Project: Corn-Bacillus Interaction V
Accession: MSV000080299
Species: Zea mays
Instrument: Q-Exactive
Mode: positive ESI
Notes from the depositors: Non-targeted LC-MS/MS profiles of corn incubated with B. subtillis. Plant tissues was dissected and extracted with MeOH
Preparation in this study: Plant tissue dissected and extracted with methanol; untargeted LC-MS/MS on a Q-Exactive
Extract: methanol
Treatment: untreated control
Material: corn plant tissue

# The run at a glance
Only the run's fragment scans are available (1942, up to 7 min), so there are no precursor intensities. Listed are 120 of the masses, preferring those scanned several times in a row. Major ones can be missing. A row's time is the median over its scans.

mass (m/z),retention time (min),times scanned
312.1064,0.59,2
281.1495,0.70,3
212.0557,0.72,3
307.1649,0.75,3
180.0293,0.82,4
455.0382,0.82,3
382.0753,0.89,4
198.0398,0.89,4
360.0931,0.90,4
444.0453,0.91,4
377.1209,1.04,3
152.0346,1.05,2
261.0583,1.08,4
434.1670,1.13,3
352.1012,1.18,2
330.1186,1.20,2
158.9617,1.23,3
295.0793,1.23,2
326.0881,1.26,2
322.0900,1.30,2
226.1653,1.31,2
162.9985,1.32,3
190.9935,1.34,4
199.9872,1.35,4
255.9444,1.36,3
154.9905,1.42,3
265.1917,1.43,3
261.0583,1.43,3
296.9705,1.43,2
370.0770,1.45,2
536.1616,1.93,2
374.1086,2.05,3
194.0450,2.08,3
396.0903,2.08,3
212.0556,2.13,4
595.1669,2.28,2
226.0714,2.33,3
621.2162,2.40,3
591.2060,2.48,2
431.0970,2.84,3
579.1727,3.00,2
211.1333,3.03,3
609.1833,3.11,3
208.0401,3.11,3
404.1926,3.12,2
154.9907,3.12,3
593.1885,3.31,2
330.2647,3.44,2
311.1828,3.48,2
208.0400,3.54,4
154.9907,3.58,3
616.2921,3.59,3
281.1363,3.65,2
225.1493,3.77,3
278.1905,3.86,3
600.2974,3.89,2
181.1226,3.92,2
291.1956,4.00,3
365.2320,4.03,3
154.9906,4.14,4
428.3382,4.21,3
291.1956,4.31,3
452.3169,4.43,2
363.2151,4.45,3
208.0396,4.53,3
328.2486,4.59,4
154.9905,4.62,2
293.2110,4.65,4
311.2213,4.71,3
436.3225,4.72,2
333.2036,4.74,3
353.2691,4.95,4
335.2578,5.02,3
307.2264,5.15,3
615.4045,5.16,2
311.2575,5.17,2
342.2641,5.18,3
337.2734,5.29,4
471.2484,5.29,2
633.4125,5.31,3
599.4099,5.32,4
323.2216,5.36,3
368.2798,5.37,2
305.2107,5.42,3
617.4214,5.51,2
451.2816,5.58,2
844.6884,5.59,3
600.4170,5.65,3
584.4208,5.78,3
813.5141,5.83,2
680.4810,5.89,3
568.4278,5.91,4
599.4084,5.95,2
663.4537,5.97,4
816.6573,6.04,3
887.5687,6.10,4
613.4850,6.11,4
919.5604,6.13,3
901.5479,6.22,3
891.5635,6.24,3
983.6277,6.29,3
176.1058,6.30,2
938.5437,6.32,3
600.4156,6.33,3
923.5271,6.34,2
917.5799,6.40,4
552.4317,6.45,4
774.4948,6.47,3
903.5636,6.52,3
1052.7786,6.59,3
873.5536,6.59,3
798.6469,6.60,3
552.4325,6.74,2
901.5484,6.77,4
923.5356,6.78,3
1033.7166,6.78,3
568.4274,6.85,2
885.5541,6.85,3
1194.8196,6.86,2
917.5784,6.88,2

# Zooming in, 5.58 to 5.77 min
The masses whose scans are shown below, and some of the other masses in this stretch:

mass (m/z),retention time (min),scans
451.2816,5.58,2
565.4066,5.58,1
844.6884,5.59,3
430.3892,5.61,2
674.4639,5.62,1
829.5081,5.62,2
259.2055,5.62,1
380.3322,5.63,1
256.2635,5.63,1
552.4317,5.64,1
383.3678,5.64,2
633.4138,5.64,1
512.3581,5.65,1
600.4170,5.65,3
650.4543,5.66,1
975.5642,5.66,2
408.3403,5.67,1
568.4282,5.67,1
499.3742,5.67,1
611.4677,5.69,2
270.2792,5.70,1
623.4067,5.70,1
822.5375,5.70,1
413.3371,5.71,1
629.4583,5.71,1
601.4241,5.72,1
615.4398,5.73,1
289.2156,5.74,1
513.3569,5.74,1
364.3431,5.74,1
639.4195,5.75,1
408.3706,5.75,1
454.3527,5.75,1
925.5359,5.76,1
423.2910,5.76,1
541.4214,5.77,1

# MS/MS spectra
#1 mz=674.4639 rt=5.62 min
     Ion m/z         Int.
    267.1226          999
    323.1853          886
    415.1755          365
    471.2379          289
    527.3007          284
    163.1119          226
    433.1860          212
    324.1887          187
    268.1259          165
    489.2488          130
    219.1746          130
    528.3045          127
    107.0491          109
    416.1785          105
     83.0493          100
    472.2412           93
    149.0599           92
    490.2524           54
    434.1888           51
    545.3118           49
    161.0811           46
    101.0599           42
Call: [M+NH4]+ of C39H60O8, probably CC(C)(C)c1cc(CCC(=O)OCC(CO)(CO)COC(=O)CCc2cc(C(C)(C)C)c(O)c(C(C)(C)C)c2)cc(C(C)(C)C)c1O. Class: Benzene and substituted derivatives.
Assigned peaks:
83.0493 C5H7O+
101.0599 C5H9O2+
107.0491 C7H7O+ hydroxybenzyl
149.0599 C9H9O2+
161.0811 C7H13O4+
163.1119 C11H15O+
219.1746 C15H23O+ (*Cc1cc(C(C)(C)C)c(O)c(C(C)(C)C)c1)
267.1226 C14H19O5+
323.1853 C18H27O5+
433.1860 C23H29O8+
489.2488 C27H37O8+ (C12H27N lost)
545.3118 C31H45O8+ (C8H19N lost)
Candidates for C39H60O8 [M+NH4]+, with the chance of each:
CC(C)(C)c1cc(CCC(=O)OCC(CO)(CO)COC(=O)CCc2cc(C(C)(C)C)c(O)c(C(C)(C)C)c2)cc(C(C)(C)C)c1O (76%)
something else (24%)

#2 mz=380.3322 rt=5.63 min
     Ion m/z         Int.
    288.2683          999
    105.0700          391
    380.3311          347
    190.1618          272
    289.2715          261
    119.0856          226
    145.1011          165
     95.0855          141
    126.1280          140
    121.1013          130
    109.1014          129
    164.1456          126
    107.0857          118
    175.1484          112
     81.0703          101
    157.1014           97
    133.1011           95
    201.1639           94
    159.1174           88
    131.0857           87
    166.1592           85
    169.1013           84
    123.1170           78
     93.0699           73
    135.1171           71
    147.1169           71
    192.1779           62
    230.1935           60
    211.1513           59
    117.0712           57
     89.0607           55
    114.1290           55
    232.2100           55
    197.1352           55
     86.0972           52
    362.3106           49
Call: Tentative formulas, best first: C27H42N+, score 0.57. If C27H42N+: assigned product ions: 288.2683 C20H34N+, 201.1639 C15H21+, 175.1484 C13H19+, 169.1013 C13H13+, 166.1592 C11H20N+, 159.1174 C12H15+, 157.1014 C12H13+, 147.1169 C11H15+, 145.1011 C11H13+, 135.1171 C10H15+, 133.1011 C10H13+, 131.0857 C10H11+, 126.1280 C8H16N+, 123.1170 C9H15+, 121.1013 C9H13+, 119.0856 C9H11+, 109.1014 C8H13+, 107.0857 C8H11+, 105.0700 C8H9+, 95.0855 C7H11+, 93.0699 C7H9+, 86.0972 C5H12N+, 81.0703 C6H9+.

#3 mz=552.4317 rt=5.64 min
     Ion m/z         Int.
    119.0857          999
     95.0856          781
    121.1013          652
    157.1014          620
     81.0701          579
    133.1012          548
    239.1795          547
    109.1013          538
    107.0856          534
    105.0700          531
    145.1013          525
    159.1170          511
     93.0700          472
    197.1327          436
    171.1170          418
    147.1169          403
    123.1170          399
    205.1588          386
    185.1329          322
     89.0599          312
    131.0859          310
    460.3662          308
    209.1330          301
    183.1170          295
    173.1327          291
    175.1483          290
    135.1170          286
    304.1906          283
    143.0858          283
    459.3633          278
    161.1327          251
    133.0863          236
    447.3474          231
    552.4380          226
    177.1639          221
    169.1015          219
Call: By mass alone: 173.1327 C13H17+, 171.1170 C13H15+, 169.1015 C13H13+, 161.1327 C12H17+, 159.1170 C12H15+, 157.1014 C12H13+, 147.1169 C11H15+, 145.1013 C11H13+, 143.0858 C11H11+, 135.1170 C10H15+, 133.1012 C10H13+, 133.0863 C6H13O3+, 131.0859 C10H11+, 123.1170 C9H15+, 121.1013 C9H13+, 119.0857 C9H11+, 109.1013 C8H13+, 107.0856 C8H11+, 105.0700 C8H9+, 95.0856 C7H11+, 93.0700 C7H9+, 89.0599 C4H9O2+, 81.0701 C6H9+.

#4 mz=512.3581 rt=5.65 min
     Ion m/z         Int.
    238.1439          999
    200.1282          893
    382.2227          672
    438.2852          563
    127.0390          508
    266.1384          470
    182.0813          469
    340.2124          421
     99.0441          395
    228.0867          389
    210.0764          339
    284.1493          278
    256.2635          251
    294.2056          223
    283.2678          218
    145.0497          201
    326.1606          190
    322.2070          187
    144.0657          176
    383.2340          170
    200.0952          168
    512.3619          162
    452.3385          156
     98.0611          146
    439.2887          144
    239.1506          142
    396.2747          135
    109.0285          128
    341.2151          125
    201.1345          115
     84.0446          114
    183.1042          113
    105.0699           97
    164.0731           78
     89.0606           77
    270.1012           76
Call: Best ion formula, uncertain: C28H50NO7+.
Assigned peaks:
84.0446 C4H6NO+
98.0611 C5H8NO+
99.0441 C5H7O2+
105.0699 C8H9+
109.0285 C6H5O2+
127.0390 C6H7O3+
144.0657 C6H10NO3+
145.0497 C6H9O4+
182.0813 C9H12NO3+
183.1042 C13H13N+•
200.1282 C10H18NO3+
210.0764 C10H12NO4+
228.0867 C10H14NO5+
238.1439 C13H20NO3+
256.2635 C16H34NO+
266.1384 C14H20NO4+
284.1493 C14H22NO5+
294.2056 C17H28NO3+
326.1606 C16H24NO6+ (C12H26O lost)
340.2124 C18H30NO5+ (C10H20O2 lost)
382.2227 C20H32NO6+ (C8H18O lost)
396.2747 C22H38NO5+ (C6H12O2 lost)
438.2852 C24H40NO6+ (C4H10O lost)
452.3385 C26H46NO5+ (C2H4O2 lost)
512.3619 precursor

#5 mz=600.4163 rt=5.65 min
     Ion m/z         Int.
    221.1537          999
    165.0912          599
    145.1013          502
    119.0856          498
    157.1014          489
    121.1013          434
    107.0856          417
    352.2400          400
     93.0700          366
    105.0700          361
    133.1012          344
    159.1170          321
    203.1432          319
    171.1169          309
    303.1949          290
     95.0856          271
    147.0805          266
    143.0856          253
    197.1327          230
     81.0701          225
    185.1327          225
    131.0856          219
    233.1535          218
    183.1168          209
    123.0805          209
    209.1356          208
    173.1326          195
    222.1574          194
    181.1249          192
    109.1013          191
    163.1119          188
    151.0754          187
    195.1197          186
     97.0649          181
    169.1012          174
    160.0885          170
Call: By mass alone: 173.1326 C13H17+, 171.1169 C13H15+, 169.1012 C13H13+, 163.1119 C11H15O+, 159.1170 C12H15+, 157.1014 C12H13+, 145.1013 C11H13+, 143.0856 C11H11+, 133.1012 C10H13+, 131.0856 C10H11+, 123.0805 C8H11O+, 121.1013 C9H13+, 119.0856 C9H11+, 109.1013 C8H13+, 107.0856 C8H11+, 105.0700 C8H9+, 97.0649 C6H9O+, 95.0856 C7H11+, 93.0700 C7H9+, 81.0701 C6H9+.

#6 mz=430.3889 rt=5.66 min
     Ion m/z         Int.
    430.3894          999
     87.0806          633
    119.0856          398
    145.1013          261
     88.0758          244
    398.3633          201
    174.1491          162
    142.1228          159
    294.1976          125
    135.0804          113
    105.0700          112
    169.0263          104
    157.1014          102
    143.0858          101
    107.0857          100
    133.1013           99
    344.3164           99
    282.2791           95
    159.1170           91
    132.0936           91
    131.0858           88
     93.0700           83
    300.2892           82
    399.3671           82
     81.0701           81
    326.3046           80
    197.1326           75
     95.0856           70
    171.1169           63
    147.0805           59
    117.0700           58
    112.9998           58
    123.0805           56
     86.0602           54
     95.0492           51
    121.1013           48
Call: Neutral losses: CH4O to 398.3633. Tentative formulas, best first: C25H52NO4+, score 0.67. If C25H52NO4+: assigned product ions: 398.3633 C24H48NO3+, 344.3164 C20H42NO3+, 326.3046 C20H40NO2+, 300.2892 C18H38NO2+, 282.2791 C18H36NO+, 174.1491 C9H20NO2+, 171.1169 C13H15+, 159.1170 C12H15+, 157.1014 C12H13+, 147.0805 C10H11O+, 145.1013 C11H13+, 143.0858 C11H11+, 135.0804 C9H11O+, 133.1013 C10H13+, 131.0858 C10H11+, 123.0805 C8H11O+, 121.1013 C9H13+, 119.0856 C9H11+, 117.0700 C9H9+, 107.0857 C8H11+, 105.0700 C8H9+, 95.0856 C7H11+, 95.0492 C6H7O+, 93.0700 C7H9+, 87.0806 C5H11O+, 81.0701 C6H9+.

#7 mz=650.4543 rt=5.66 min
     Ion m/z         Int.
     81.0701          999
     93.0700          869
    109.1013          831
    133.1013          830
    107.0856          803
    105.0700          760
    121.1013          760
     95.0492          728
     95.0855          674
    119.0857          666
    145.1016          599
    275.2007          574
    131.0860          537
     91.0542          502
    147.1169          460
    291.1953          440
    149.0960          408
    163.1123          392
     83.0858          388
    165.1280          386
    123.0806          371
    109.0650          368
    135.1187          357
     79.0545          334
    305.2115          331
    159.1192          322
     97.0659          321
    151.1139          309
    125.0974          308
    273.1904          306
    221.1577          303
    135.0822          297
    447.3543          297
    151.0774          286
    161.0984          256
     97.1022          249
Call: Tentative formulas, best first: C37H65NO6P+, score 0.54. If C37H65NO6P+: assigned product ions: 305.2115 C19H29O3+, 291.1953 C18H27O3+, 275.2007 C18H27O2+, 165.1280 C11H17O+, 163.1123 C11H15O+, 149.0960 C10H13O+, 147.1169 C11H15+, 145.1016 C11H13+, 133.1013 C10H13+, 131.0860 C10H11+, 123.0806 C8H11O+, 121.1013 C9H13+, 119.0857 C9H11+, 109.1013 C8H13+, 109.0650 C7H9O+, 107.0856 C8H11+, 105.0700 C8H9+, 97.1022 C7H13+, 97.0659 C6H9O+, 95.0855 C7H11+, 95.0492 C6H7O+, 93.0700 C7H9+, 91.0542 C7H7+, 83.0858 C6H11+, 81.0701 C6H9+, 79.0545 C6H7+.

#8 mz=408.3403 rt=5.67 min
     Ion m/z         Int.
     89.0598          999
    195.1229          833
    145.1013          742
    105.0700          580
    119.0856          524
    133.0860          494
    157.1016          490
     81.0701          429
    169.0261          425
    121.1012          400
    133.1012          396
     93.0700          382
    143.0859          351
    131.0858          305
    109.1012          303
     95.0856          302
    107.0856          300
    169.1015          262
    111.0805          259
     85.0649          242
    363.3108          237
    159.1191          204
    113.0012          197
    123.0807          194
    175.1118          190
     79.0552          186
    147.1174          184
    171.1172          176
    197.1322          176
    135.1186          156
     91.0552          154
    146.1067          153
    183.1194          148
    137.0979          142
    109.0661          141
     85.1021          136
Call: By mass alone: 171.1172 C13H15+, 169.1015 C13H13+, 157.1016 C12H13+, 147.1174 C11H15+, 145.1013 C11H13+, 143.0859 C11H11+, 133.1012 C10H13+, 133.0860 C6H13O3+, 131.0858 C10H11+, 123.0807 C8H11O+, 121.1012 C9H13+, 119.0856 C9H11+, 111.0805 C7H11O+, 109.1012 C8H13+, 107.0856 C8H11+, 105.0700 C8H9+, 95.0856 C7H11+, 93.0700 C7H9+, 89.0598 C4H9O2+, 85.0649 C5H9O+, 81.0701 C6H9+.

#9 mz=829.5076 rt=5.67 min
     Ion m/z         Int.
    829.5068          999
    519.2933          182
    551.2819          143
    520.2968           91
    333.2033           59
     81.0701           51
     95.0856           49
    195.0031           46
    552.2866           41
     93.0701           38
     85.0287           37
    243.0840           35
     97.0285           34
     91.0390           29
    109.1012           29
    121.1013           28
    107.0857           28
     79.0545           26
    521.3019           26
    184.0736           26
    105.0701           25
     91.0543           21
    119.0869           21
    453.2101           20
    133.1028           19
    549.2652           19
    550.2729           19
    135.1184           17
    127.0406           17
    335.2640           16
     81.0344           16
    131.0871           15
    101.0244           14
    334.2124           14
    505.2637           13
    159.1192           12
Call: Best ion formula, uncertain: C45H74NaO12+.
Assigned peaks:
79.0545 C6H7+
81.0344 C5H5O+
81.0701 C6H9+
85.0287 C4H5O2+
91.0390 C3H7O3+
91.0543 C7H7+
93.0701 C7H9+
95.0856 C7H11+
97.0285 C5H5O2+
101.0244 C4H5O3+
105.0701 C8H9+
107.0857 C8H11+
109.1012 C8H13+
121.1013 C9H13+
243.0840 C9H16NaO6+
333.2033 C18H30NaO4+
453.2101 C21H34NaO9+
549.2652 C27H42NaO10+
550.2729 C27H43NaO10+•
551.2819 C27H44NaO10+
829.5068 precursor

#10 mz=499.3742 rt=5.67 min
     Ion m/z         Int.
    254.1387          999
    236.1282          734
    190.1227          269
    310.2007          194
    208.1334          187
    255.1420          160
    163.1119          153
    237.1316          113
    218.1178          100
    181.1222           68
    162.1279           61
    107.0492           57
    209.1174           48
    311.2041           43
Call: Best ion formula, uncertain: C27H51N2O6+.
Assigned peaks:
107.0492 C7H7O+
162.1279 C11H16N+
163.1119 C11H15O+
181.1222 C11H17O2+
190.1227 C12H16NO+
208.1334 C12H18NO2+
209.1174 C12H17O3+
218.1178 C13H16NO2+
236.1282 C13H18NO3+
254.1387 C13H20NO4+
310.2007 C17H28NO4+ (C10H23NO2 lost)

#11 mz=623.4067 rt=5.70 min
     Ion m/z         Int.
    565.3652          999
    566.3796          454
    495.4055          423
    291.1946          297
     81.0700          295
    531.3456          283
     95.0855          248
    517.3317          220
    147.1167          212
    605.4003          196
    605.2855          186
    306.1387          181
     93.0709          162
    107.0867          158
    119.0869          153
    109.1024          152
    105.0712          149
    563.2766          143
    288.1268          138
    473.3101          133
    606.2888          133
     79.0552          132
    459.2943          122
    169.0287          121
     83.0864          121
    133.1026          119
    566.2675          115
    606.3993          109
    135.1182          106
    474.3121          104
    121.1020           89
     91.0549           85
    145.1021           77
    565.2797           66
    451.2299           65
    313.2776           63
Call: Best ion formula, uncertain: C40H56NaO4+. Another ion of the same compound would help confirm this.
Assigned peaks:
79.0552 C6H7+
81.0700 C6H9+
83.0864 C6H11+
91.0549 C7H7+
93.0709 C7H9+
95.0855 C7H11+
121.1020 C9H13+
145.1021 C11H13+
147.1167 C11H15+
565.3652 C37H50NaO3+ (C3H6O lost)

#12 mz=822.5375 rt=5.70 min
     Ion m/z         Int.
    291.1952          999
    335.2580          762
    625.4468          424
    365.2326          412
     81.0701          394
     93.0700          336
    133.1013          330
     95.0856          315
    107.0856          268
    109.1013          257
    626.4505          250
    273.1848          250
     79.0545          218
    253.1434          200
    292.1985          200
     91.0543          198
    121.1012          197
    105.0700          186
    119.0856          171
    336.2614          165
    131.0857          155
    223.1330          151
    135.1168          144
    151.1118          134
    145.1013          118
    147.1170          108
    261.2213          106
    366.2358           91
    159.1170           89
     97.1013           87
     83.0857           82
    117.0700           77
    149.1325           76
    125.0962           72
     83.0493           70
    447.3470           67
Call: Best ion formula, uncertain: C45H76NO12+.
Assigned peaks:
79.0545 C6H7+
81.0701 C6H9+
83.0493 C5H7O+
83.0857 C6H11+
91.0543 C7H7+
93.0700 C7H9+
95.0856 C7H11+
97.1013 C7H13+
105.0700 C8H9+
107.0856 C8H11+
109.1013 C8H13+
117.0700 C9H9+
119.0856 C9H11+
121.1012 C9H13+
125.0962 C8H13O+
131.0857 C10H11+
133.1013 C10H13+
135.1168 C10H15+
145.1013 C11H13+
147.1170 C11H15+
149.1325 C11H17+
151.1118 C10H15O+
159.1170 C12H15+
223.1330 C13H19O3+
253.1434 C14H21O4+
261.2213 C18H29O+
273.1848 C18H25O2+
291.1952 C18H27O3+
335.2580 C21H35O3+
365.2326 C21H33O5+
447.3470 C28H47O4+
625.4468 C39H61O6+ (C6H15NO6 lost)
626.4505 C31H64NO11+ (C14H12O lost)

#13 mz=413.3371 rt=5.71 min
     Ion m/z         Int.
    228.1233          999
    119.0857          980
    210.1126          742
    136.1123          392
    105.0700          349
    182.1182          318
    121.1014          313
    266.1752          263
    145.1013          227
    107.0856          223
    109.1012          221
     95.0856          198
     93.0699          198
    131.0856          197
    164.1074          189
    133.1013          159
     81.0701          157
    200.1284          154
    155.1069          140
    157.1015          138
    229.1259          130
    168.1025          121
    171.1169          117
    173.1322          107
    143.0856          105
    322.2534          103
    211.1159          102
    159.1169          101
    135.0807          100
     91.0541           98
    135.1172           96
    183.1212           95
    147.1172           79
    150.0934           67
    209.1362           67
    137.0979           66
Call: Best ion formula, uncertain: C23H45N2O4+. Another ion of the same compound would help confirm this.
Assigned peaks:
81.0701 C6H9+
91.0541 C7H7+
93.0699 C7H9+
95.0856 C7H11+
105.0700 C8H9+
107.0856 C8H11+
109.1012 C8H13+
119.0857 C9H11+
121.1014 C9H13+
131.0856 C10H11+
133.1013 C10H13+
135.0807 C9H11O+
135.1172 C10H15+
136.1123 C9H14N+
143.0856 C11H11+
145.1013 C11H13+
147.1172 C11H15+
155.1069 C9H15O2+
157.1015 C12H13+
159.1169 C12H15+
164.1074 C10H14NO+
168.1025 C9H14NO2+
171.1169 C13H15+
173.1322 C13H17+
182.1182 C10H16NO2+
200.1284 C10H18NO3+
210.1126 C11H16NO3+
228.1233 C11H18NO4+ (C12H27N lost)

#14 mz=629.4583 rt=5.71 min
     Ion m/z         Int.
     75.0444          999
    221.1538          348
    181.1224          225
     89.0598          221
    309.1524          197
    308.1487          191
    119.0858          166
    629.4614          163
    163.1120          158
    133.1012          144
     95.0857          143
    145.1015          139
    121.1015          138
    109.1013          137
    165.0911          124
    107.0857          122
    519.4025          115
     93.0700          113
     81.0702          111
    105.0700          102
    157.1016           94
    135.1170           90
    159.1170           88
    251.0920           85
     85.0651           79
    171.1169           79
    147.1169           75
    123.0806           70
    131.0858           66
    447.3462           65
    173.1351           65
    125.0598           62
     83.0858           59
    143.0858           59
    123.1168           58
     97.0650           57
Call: By mass alone: 171.1169 C13H15+, 163.1120 C11H15O+, 159.1170 C12H15+, 157.1016 C12H13+, 147.1169 C11H15+, 145.1015 C11H13+, 143.0858 C11H11+, 135.1170 C10H15+, 133.1012 C10H13+, 131.0858 C10H11+, 125.0598 C7H9O2+, 123.1168 C9H15+, 123.0806 C8H11O+, 121.1015 C9H13+, 119.0858 C9H11+, 109.1013 C8H13+, 107.0857 C8H11+, 105.0700 C8H9+, 97.0650 C6H9O+, 95.0857 C7H11+, 93.0700 C7H9+, 89.0598 C4H9O2+, 85.0651 C5H9O+, 83.0858 C6H11+, 81.0702 C6H9+, 75.0444 C3H7O2+.

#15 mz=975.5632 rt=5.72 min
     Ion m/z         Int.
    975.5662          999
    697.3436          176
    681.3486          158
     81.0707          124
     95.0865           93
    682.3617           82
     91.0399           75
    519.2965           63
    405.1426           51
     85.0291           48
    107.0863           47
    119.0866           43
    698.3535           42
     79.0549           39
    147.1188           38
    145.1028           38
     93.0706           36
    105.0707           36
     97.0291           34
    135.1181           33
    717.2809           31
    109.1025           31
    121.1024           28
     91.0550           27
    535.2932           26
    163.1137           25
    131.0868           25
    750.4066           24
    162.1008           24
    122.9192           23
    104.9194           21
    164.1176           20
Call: By mass alone: 164.1176 C9H14N3+, 107.0863 C8H11+, 105.0707 C8H9+, 97.0291 C5H5O2+, 93.0706 C7H9+, 91.0550 C7H7+, 85.0291 C4H5O2+, 81.0707 C6H9+, 79.0549 C6H7+.

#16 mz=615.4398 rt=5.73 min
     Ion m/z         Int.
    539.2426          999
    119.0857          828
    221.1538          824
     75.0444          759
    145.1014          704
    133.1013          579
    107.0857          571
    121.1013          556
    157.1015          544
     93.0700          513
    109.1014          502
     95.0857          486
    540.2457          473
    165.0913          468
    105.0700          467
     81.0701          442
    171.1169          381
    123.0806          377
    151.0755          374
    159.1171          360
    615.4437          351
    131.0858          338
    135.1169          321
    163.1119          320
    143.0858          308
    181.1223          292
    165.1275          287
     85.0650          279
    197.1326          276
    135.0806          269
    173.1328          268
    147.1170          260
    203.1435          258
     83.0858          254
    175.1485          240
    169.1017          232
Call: Best ion formula, uncertain: C41H59O4+.
Assigned peaks:
75.0444 C3H7O2+
81.0701 C6H9+
83.0858 C6H11+
85.0650 C5H9O+
93.0700 C7H9+
95.0857 C7H11+
105.0700 C8H9+
107.0857 C8H11+
109.1014 C8H13+
119.0857 C9H11+
121.1013 C9H13+
123.0806 C8H11O+
131.0858 C10H11+
133.1013 C10H13+
135.0806 C9H11O+
135.1169 C10H15+
143.0858 C11H11+
145.1014 C11H13+
147.1170 C11H15+
151.0755 C9H11O2+
157.1015 C12H13+
159.1171 C12H15+
163.1119 C11H15O+
165.0913 C10H13O2+
165.1275 C11H17O+
169.1017 C13H13+
171.1169 C13H15+
173.1328 C13H17+
175.1485 C13H19+
181.1223 C11H17O2+
197.1326 C15H17+
203.1435 C14H19O+
221.1538 C14H21O2+
615.4437 precursor

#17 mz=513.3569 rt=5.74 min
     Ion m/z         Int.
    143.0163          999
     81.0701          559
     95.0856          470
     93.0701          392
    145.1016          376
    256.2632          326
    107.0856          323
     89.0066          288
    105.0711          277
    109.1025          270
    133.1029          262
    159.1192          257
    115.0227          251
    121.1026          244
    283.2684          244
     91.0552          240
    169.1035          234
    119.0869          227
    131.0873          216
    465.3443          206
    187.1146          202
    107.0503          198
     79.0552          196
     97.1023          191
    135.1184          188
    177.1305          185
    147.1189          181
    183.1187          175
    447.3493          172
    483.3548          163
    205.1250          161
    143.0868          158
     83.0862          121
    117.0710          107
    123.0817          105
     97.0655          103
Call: Ion formula C32H49O5+; adduct and structure open. This scan alone may not settle the call.

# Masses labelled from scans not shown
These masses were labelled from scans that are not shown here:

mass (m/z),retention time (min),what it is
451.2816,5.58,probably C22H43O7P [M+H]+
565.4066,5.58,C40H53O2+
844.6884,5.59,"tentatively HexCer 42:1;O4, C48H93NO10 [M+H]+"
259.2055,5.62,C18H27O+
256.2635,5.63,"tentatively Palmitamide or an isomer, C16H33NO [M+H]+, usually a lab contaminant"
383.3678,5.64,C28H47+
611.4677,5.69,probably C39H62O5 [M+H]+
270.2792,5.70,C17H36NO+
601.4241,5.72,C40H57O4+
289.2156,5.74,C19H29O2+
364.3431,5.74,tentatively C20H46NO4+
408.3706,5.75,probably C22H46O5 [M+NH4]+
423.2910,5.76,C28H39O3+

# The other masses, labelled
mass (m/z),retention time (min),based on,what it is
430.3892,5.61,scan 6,not assigned
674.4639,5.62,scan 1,"likely CC(C)(C)c1cc(CCC(=O)OCC(CO)(CO)COC(=O)CCc2cc(C(C)(C)C)c(O)c(C(C)(C)C)c2)cc(C(C)(C)C)c1O, C39H60O8 [M+NH4]+, usually a lab contaminant"
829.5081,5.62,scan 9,tentatively C45H74NaO12+
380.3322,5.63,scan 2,not assigned
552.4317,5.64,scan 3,not assigned
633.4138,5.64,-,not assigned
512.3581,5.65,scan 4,tentatively C28H50NO7+
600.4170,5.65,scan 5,not assigned
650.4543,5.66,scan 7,not assigned
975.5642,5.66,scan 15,not assigned
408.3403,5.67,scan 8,not assigned
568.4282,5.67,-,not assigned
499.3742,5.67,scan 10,tentatively C27H51N2O6+
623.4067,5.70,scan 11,tentatively C40H56NaO4+
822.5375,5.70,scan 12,tentatively C45H76NO12+
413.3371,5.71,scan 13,tentatively C23H45N2O4+
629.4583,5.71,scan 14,not assigned
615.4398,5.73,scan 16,tentatively C41H59O4+
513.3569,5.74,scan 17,probably C32H49O5+
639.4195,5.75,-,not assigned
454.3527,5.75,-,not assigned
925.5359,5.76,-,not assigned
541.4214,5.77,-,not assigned